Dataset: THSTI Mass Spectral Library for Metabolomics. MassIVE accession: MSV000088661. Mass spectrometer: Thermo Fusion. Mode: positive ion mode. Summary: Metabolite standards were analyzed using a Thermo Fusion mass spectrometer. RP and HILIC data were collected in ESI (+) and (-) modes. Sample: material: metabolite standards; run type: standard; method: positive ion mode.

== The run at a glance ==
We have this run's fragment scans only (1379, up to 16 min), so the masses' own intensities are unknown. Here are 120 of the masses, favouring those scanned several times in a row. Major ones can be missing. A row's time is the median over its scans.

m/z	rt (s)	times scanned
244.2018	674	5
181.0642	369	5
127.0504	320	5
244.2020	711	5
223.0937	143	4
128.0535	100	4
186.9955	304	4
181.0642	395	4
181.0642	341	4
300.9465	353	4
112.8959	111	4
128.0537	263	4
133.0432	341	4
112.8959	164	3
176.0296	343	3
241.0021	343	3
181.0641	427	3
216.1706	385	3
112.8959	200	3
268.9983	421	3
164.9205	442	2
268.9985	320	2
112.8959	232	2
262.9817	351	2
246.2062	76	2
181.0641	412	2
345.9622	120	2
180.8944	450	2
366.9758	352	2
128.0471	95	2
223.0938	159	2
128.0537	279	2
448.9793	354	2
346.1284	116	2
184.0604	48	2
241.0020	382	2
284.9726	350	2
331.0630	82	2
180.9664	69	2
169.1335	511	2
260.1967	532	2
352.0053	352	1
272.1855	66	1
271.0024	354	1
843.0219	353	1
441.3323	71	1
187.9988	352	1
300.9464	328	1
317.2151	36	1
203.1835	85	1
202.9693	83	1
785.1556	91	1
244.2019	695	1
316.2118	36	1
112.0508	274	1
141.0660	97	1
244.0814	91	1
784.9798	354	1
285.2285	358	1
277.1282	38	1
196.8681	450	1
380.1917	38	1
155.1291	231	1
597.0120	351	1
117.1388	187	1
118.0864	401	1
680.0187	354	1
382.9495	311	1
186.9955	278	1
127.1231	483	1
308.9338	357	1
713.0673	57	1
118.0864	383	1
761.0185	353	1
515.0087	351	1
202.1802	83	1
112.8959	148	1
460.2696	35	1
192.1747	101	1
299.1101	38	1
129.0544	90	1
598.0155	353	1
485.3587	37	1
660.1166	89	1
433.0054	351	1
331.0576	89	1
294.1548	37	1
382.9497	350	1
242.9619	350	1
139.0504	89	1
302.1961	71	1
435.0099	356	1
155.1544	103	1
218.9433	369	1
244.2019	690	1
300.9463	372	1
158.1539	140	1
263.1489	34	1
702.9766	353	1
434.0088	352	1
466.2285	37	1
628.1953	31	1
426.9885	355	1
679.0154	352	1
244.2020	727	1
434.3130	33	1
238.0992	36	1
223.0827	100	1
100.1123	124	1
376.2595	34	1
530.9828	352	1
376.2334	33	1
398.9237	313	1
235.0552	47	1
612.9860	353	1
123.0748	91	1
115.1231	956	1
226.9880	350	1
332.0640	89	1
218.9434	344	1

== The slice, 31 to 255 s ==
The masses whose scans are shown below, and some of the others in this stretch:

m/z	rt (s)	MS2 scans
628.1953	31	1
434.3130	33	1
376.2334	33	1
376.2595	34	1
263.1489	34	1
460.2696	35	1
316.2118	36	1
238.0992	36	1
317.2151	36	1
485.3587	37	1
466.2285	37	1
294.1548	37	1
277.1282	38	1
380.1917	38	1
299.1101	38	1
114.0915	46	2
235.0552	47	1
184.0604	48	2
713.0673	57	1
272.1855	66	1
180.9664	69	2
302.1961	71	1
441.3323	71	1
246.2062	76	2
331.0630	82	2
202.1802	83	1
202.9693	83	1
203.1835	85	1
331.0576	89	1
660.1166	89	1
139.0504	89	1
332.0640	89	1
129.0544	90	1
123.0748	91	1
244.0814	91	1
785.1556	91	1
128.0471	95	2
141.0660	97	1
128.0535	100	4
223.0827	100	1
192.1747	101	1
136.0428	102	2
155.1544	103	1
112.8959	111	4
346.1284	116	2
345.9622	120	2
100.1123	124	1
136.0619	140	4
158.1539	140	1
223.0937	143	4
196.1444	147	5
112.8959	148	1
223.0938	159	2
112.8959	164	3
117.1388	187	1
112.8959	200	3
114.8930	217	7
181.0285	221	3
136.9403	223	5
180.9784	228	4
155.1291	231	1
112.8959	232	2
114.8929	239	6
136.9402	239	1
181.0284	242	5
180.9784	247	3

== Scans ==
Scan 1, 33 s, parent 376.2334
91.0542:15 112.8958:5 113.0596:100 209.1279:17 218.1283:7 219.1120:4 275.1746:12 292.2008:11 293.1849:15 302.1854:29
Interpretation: Best ion formula, uncertain: C18H34NO7+.
Fragment ions: 91.0542 = C7H7+ | 113.0596 = C6H9O2+
Ranked candidates for C18H30O7 [M+NH4]+: C=CC(=O)OCC(C)OCC(C)OCC(C)OCC(C)OC(=O)C=C 35% | C=CC(=O)OC(C)COC(C)COCC(C)OCC(C)OC(=O)C=C (in silico) 3% | something else 62%

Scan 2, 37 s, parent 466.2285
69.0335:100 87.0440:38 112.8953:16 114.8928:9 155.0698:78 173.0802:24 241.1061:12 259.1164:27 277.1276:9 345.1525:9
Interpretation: [M+NH4]+ of C20H32O11; best candidate, uncertain: CC(O)CC(=O)OC(C)CC(=O)OC(C)CC(=O)OC(C)CC(=O)OC(C)CC(=O)O. Class: Carboxylic acids and derivatives.
Fragment ions: 69.0335 = C4H5O+ | 87.0440 = C4H7O2+ | 155.0698 = C8H11O3+ | 173.0802 = C8H13O4+ | 277.1276 = C12H21O7+
Ranked candidates for C20H32O11 [M+NH4]+: CC(O)CC(=O)OC(C)CC(=O)OC(C)CC(=O)OC(C)CC(=O)OC(C)CC(=O)O 65% | something else 35%

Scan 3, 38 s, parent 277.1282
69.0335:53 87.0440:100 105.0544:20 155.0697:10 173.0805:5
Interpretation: [M+H]+ of C12H20O7, probably 3R-[3R-(3R-Hydroxybutyryloxy)-butyryloxy)buteric acid, CC(O)CC(=O)OC(C)CC(=O)OC(C)CC(=O)O. Class: Carboxylic acids and derivatives.
Fragment ions: 69.0335 = C4H5O+ | 87.0440 = C4H7O2+ | 105.0544 = C4H9O3+ | 155.0697 = C8H11O3+ | 173.0805 = C8H13O4+
Ranked candidates for C12H20O7 [M+H]+: 3R-[3R-(3R-Hydroxybutyryloxy)-butyryloxy)buteric acid, CC(O)CC(=O)OC(C)CC(=O)OC(C)CC(=O)O 75% | something else 25%

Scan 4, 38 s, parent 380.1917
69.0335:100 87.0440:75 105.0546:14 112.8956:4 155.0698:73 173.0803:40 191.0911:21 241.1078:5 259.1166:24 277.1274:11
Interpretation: [M+NH4]+ of C16H26O9, probably CC(O)CC(=O)OC(C)CC(=O)OC(C)CC(=O)OC(C)CC(=O)O. Class: Carboxylic acids and derivatives.
Fragment ions: 69.0335 = C4H5O+ | 87.0440 = C4H7O2+ | 105.0546 = C4H9O3+ | 155.0698 = C8H11O3+ | 173.0803 = C8H13O4+ | 191.0911 = C8H15O5+ | 277.1274 = C12H21O7+
Ranked candidates for C16H26O9 [M+NH4]+: CC(O)CC(=O)OC(C)CC(=O)OC(C)CC(=O)OC(C)CC(=O)O 78% | something else 22%

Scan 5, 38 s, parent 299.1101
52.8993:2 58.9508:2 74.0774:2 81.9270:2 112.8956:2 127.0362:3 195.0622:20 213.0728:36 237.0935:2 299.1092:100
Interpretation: Comes out with scan 3, and the two masses fit one molecule, C12H20O7, as [M+H]+ there and [M+Na]+ here. [M+Na]+ of C12H20O7, probably 3R-[3R-(3R-Hydroxybutyryloxy)-butyryloxy)buteric acid, CC(O)CC(=O)OC(C)CC(=O)OC(C)CC(=O)O.
Fragment ions: 127.0362 = C4H8NaO3+ | 195.0622 = C8H12NaO4+ | 213.0728 = C8H14NaO5+ loss of C4H6O2 | 299.1092 = precursor
Ranked candidates for C12H20O7 [M+Na]+: 3R-[3R-(3R-Hydroxybutyryloxy)-butyryloxy)buteric acid, CC(O)CC(=O)OC(C)CC(=O)OC(C)CC(=O)O 70% | something else 30%

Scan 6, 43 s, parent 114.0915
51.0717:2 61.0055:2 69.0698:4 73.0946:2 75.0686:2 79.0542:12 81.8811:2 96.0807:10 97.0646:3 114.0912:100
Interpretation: [M+H]+ of C6H11NO; best candidate, uncertain: Caprolactam, OC1=NCCCCC1.
Fragment ions: 69.0698 = C5H9+ loss of CH3NO | 79.0542 = C6H7+ loss of H2O + NH3 | 96.0807 = C6H10N+ loss of H2O | 97.0646 = C6H9O+ loss of NH3 | 114.0912 = precursor
Ranked candidates for C6H11NO [M+H]+: Caprolactam, OC1=NCCCCC1 69% | something else 31%

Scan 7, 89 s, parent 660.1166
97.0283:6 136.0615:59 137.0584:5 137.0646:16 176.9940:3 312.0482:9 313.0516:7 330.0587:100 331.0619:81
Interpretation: Low-mass fragments fit 136.0615 C5H6N5+, 97.0283 C5H5O2+. Often a marker: 136.0615 (protonated adenine); isomers are possible. No formula scored well. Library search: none.

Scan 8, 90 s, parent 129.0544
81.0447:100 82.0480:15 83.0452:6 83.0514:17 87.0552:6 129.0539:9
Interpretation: Low-mass fragments fit 87.0552 C3H7N2O+, 81.0447 C4H5N2+. No formula scored well. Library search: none.

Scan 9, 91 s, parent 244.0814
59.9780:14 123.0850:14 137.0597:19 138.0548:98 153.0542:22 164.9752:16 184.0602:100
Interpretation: The ion is C10H14NO6+.
Fragment ions: 137.0597 = C8H9O2+ | 138.0548 = C7H8NO2+ | 153.0542 = C8H9O3+ loss of C2H5NO3 | 184.0602 = C8H10NO4+ loss of C2H4O2

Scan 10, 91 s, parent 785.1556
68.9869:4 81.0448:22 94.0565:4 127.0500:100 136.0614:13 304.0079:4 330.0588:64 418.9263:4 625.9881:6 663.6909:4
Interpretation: Low-mass fragments fit 136.0614 C5H6N5+, 127.0500 C5H7N2O2+, 81.0448 C4H5N2+. No formula scored well. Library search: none.

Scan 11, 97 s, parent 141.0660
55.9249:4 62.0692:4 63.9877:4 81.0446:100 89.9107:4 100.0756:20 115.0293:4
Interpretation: Ion C6H9N2O2+, likely [M+H]+ of C6H8N2O2; structure open.
Fragment ions: 81.0446 = C4H5N2+ loss of C2H4O2
Ranked candidates for C6H8N2O2 [M+H]+: imidazole propionate, O=C(O)CCc1c[nH]cn1 38% | CC(=O)OCn1cccn1 (in silico) 3% | something else 59%

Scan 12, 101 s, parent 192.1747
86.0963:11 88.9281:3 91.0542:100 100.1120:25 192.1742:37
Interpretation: The ion is C13H22N+. Class: Benzene and substituted derivatives.
Fragment ions: 86.0963 = C5H12N+ | 91.0542 = C7H7+ | 100.1120 = C6H14N+ loss of C7H8 | 192.1742 = precursor

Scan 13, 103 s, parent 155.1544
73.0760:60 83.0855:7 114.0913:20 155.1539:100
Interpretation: The ion is C9H19N2+. Class: Organonitrogen compounds.
Fragment ions: 73.0760 = C3H9N2+ loss of C6H10 | 83.0855 = C6H11+ loss of C3H8N2 | 155.1539 = precursor
Ranked candidates for C9H18N2 [M+H]+: N'-cyclohexyl-N,N-dimethylmethanimidamide, CN(C)C=NC1CCCCC1 14% | N'-cyclohexylpropanimidamide, CCC(N)=NC1CCCCC1 11% | N-cyclohexyl-N-methylethanimidamide, CC(=N)N(C)C1CCCCC1 3% | something else 72%

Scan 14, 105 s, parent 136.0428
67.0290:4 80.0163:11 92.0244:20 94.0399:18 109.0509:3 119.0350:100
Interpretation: Best ion formula, uncertain: C4H10NO2S+. This spectrum alone may not be enough to confirm it.

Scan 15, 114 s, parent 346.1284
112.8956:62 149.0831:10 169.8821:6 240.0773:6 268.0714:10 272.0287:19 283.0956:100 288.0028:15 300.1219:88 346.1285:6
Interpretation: Ion C18H20NO6+, likely [M+H]+ of C18H19NO6; structure open.

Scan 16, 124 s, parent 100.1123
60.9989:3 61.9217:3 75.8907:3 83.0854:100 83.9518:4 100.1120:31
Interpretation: The ion is C6H14N+.
Fragment ions: 83.0854 = C6H11+ loss of NH3 | 100.1120 = precursor

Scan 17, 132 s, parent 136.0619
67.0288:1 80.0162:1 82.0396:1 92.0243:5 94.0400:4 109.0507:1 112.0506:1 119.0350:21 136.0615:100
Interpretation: Adenine, C5H5N5, [M+H]+, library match (level 2). SMILES Nc1ncnc2[nH]cnc12. (Organoheterocyclic compounds > Imidazopyrimidines).
Fragment ions: 67.0288 = C3H3N2+ loss of C2H3N3 | 82.0396 = C3H4N3+ loss of C2H2N2 | 92.0243 = C4H2N3+ loss of CH4N2 | 94.0400 = C4H4N3+ loss of CH2N2 | 109.0507 = C4H5N4+ loss of HCN | 119.0350 = C5H3N4+ loss of NH3 | 136.0615 = precursor

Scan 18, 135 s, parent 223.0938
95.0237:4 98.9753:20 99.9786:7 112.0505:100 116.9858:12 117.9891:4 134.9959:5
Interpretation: The ion is C8H11N6O2+. Class: Diazines.
Fragment ions: 112.0505 = C4H6N3O+

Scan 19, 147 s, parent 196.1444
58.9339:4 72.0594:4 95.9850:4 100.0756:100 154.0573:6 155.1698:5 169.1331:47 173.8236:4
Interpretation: Ion C10H18N3O+, likely [M+H]+ of C10H17N3O; structure open.
Fragment ions: 100.0756 = C5H10NO+ loss of C5H8N2 | 169.1331 = C9H17N2O+ loss of HCN

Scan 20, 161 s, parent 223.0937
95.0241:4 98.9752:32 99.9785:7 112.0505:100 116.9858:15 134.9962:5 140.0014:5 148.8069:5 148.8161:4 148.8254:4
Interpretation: Best ion formula, uncertain: C8H11N6O2+. This spectrum alone may not be enough to confirm it.
Fragment ions: 112.0505 = C4H6N3O+

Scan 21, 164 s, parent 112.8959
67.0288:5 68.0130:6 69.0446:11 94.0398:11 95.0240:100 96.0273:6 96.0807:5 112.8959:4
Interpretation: No formula scored well. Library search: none.

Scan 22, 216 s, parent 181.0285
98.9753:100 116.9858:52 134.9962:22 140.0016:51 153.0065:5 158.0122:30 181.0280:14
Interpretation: Reads as calcium adduct ion (CaC6H9N2O2+).

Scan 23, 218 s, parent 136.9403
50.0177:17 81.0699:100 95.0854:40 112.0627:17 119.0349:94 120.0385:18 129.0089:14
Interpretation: No formula scored well. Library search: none.

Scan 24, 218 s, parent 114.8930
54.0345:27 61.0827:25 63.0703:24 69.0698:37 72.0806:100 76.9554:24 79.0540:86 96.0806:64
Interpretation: No formula scored well. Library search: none.

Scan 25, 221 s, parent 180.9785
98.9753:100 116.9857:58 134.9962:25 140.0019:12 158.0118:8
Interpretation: Reads as inorganic or metal-containing ion.

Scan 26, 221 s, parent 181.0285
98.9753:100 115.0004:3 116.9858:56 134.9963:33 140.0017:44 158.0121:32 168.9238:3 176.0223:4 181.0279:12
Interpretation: Reads as calcium adduct ion (CaC6H9N2O2+).

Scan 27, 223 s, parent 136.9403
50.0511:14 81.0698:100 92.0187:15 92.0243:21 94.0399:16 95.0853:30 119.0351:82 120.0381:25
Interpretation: No formula scored well. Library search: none.

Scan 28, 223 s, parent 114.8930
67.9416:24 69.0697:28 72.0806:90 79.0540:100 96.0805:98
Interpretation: No formula scored well. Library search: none.

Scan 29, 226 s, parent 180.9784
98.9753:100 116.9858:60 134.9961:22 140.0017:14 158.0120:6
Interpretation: Reads as inorganic or metal-containing ion.

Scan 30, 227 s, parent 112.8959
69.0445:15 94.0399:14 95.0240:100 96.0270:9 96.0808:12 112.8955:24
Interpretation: No formula scored well. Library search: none.

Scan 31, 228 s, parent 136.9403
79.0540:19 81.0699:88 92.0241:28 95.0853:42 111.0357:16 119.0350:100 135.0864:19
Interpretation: No formula scored well. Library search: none.

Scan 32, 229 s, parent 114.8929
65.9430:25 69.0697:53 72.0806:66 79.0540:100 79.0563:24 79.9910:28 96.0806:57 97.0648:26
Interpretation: No formula scored well. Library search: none.

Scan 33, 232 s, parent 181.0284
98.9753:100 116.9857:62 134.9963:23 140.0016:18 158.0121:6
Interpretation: Reads as calcium adduct ion (CaC6H9N2O2+).

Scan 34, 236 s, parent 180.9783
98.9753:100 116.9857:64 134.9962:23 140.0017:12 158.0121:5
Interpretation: Reads as inorganic or metal-containing ion.

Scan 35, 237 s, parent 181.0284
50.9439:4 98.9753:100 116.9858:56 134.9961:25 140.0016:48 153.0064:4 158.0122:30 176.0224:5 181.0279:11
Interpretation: Reads as calcium adduct ion (CaC6H9N2O2+).

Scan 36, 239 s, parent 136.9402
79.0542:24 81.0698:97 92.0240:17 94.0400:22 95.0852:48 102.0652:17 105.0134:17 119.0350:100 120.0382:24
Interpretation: No formula scored well. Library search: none.

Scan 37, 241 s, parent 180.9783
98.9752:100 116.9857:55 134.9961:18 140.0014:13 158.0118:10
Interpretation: Reads as inorganic or metal-containing ion.

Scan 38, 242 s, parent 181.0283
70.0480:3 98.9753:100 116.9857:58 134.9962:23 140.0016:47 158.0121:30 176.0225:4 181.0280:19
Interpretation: Reads as calcium adduct ion (CaC6H9N2O2+).

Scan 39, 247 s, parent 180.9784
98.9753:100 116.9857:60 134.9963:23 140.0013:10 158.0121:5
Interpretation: Reads as inorganic or metal-containing ion.

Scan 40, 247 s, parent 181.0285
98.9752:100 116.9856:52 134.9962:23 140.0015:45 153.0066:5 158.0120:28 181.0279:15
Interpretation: Reads as calcium adduct ion (CaC6H9N2O2+).

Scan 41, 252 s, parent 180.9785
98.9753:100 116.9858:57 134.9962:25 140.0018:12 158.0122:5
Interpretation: Reads as inorganic or metal-containing ion.

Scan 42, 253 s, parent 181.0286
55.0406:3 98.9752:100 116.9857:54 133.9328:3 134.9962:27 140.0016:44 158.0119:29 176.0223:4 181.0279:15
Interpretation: Reads as calcium adduct ion (CaC6H9N2O2+).

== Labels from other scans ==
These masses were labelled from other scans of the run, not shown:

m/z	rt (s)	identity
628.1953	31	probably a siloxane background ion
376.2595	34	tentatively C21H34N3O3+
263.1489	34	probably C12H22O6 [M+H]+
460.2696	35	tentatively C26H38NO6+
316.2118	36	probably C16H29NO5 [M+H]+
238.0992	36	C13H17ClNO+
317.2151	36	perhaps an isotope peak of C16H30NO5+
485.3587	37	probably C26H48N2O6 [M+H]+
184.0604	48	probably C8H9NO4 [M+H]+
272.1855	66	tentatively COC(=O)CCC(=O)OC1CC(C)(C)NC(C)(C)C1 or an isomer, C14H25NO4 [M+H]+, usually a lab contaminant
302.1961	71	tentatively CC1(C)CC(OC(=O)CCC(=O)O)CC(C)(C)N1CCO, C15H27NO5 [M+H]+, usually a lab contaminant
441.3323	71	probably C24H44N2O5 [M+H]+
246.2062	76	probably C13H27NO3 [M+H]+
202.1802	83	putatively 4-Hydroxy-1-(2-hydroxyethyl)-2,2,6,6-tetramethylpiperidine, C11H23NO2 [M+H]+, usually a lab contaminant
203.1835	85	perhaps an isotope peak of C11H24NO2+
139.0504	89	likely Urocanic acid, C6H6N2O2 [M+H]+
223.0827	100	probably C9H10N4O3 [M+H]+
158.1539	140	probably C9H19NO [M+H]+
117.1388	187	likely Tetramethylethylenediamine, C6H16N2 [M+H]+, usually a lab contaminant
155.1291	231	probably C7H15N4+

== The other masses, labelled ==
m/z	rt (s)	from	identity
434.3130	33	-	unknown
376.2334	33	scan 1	tentatively C18H34NO7+
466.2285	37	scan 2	tentatively CC(O)CC(=O)OC(C)CC(=O)OC(C)CC(=O)OC(C)CC(=O)OC(C)CC(=O)O, C20H32O11 [M+NH4]+
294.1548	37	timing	probably [M+NH4]+ of the molecule that gives 277.1282 (C12H20O7)
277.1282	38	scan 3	likely 3R-[3R-(3R-Hydroxybutyryloxy)-butyryloxy)buteric acid, C12H20O7 [M+H]+
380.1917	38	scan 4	likely CC(O)CC(=O)OC(C)CC(=O)OC(C)CC(=O)OC(C)CC(=O)O, C16H26O9 [M+NH4]+
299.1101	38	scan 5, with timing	probably [M+Na]+ of the molecule that gives 277.1282 (C12H20O7)
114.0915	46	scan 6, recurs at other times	tentatively Caprolactam, C6H11NO [M+H]+, usually a lab contaminant (perhaps background, or a peak's tail)
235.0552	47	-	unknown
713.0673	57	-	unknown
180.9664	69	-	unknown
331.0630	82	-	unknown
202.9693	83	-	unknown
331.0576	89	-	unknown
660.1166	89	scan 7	unknown
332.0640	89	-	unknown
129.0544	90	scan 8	unknown
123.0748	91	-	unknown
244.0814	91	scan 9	C10H14NO6+
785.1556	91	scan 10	unknown
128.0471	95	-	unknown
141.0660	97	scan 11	probably C6H8N2O2 [M+H]+
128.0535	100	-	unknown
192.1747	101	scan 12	C13H22N+
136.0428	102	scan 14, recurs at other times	tentatively C4H10NO2S+ (perhaps background, or a peak's tail)
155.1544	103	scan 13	C9H19N2+
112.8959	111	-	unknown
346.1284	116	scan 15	probably C18H19NO6 [M+H]+
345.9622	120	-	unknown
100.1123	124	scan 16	C6H14N+
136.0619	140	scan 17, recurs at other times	putatively Adenine, C5H5N5 [M+H]+ (perhaps background, or a peak's tail)
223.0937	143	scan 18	C8H11N6O2+
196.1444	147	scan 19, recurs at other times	probably C10H17N3O [M+H]+ (perhaps background, or a peak's tail)
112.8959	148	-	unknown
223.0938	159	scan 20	tentatively C8H11N6O2+
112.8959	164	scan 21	unknown
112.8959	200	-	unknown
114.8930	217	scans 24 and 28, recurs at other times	unknown (perhaps background, or a peak's tail)
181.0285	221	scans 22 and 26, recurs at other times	probably a calcium adduct ion (perhaps background, or a peak's tail)
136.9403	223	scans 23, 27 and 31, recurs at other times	unknown (perhaps background, or a peak's tail)
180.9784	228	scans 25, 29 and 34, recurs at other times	probably an inorganic or metal-containing ion (perhaps background, or a peak's tail)
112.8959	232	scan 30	unknown
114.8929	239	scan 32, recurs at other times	unknown (perhaps background, or a peak's tail)
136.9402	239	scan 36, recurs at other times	unknown (perhaps background, or a peak's tail)
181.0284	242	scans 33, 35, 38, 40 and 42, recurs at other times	probably a calcium adduct ion (perhaps background, or a peak's tail)
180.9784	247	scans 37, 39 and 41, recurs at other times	probably an inorganic or metal-containing ion (perhaps background, or a peak's tail)

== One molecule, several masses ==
- At 38 s, 3 masses probably come from one molecule, likely 3R-[3R-(3R-Hydroxybutyryloxy)-butyryloxy)buteric acid (C12H20O7): 277.1282 [M+H]+, 299.1101 [M+Na]+ and 294.1548 [M+NH4]+.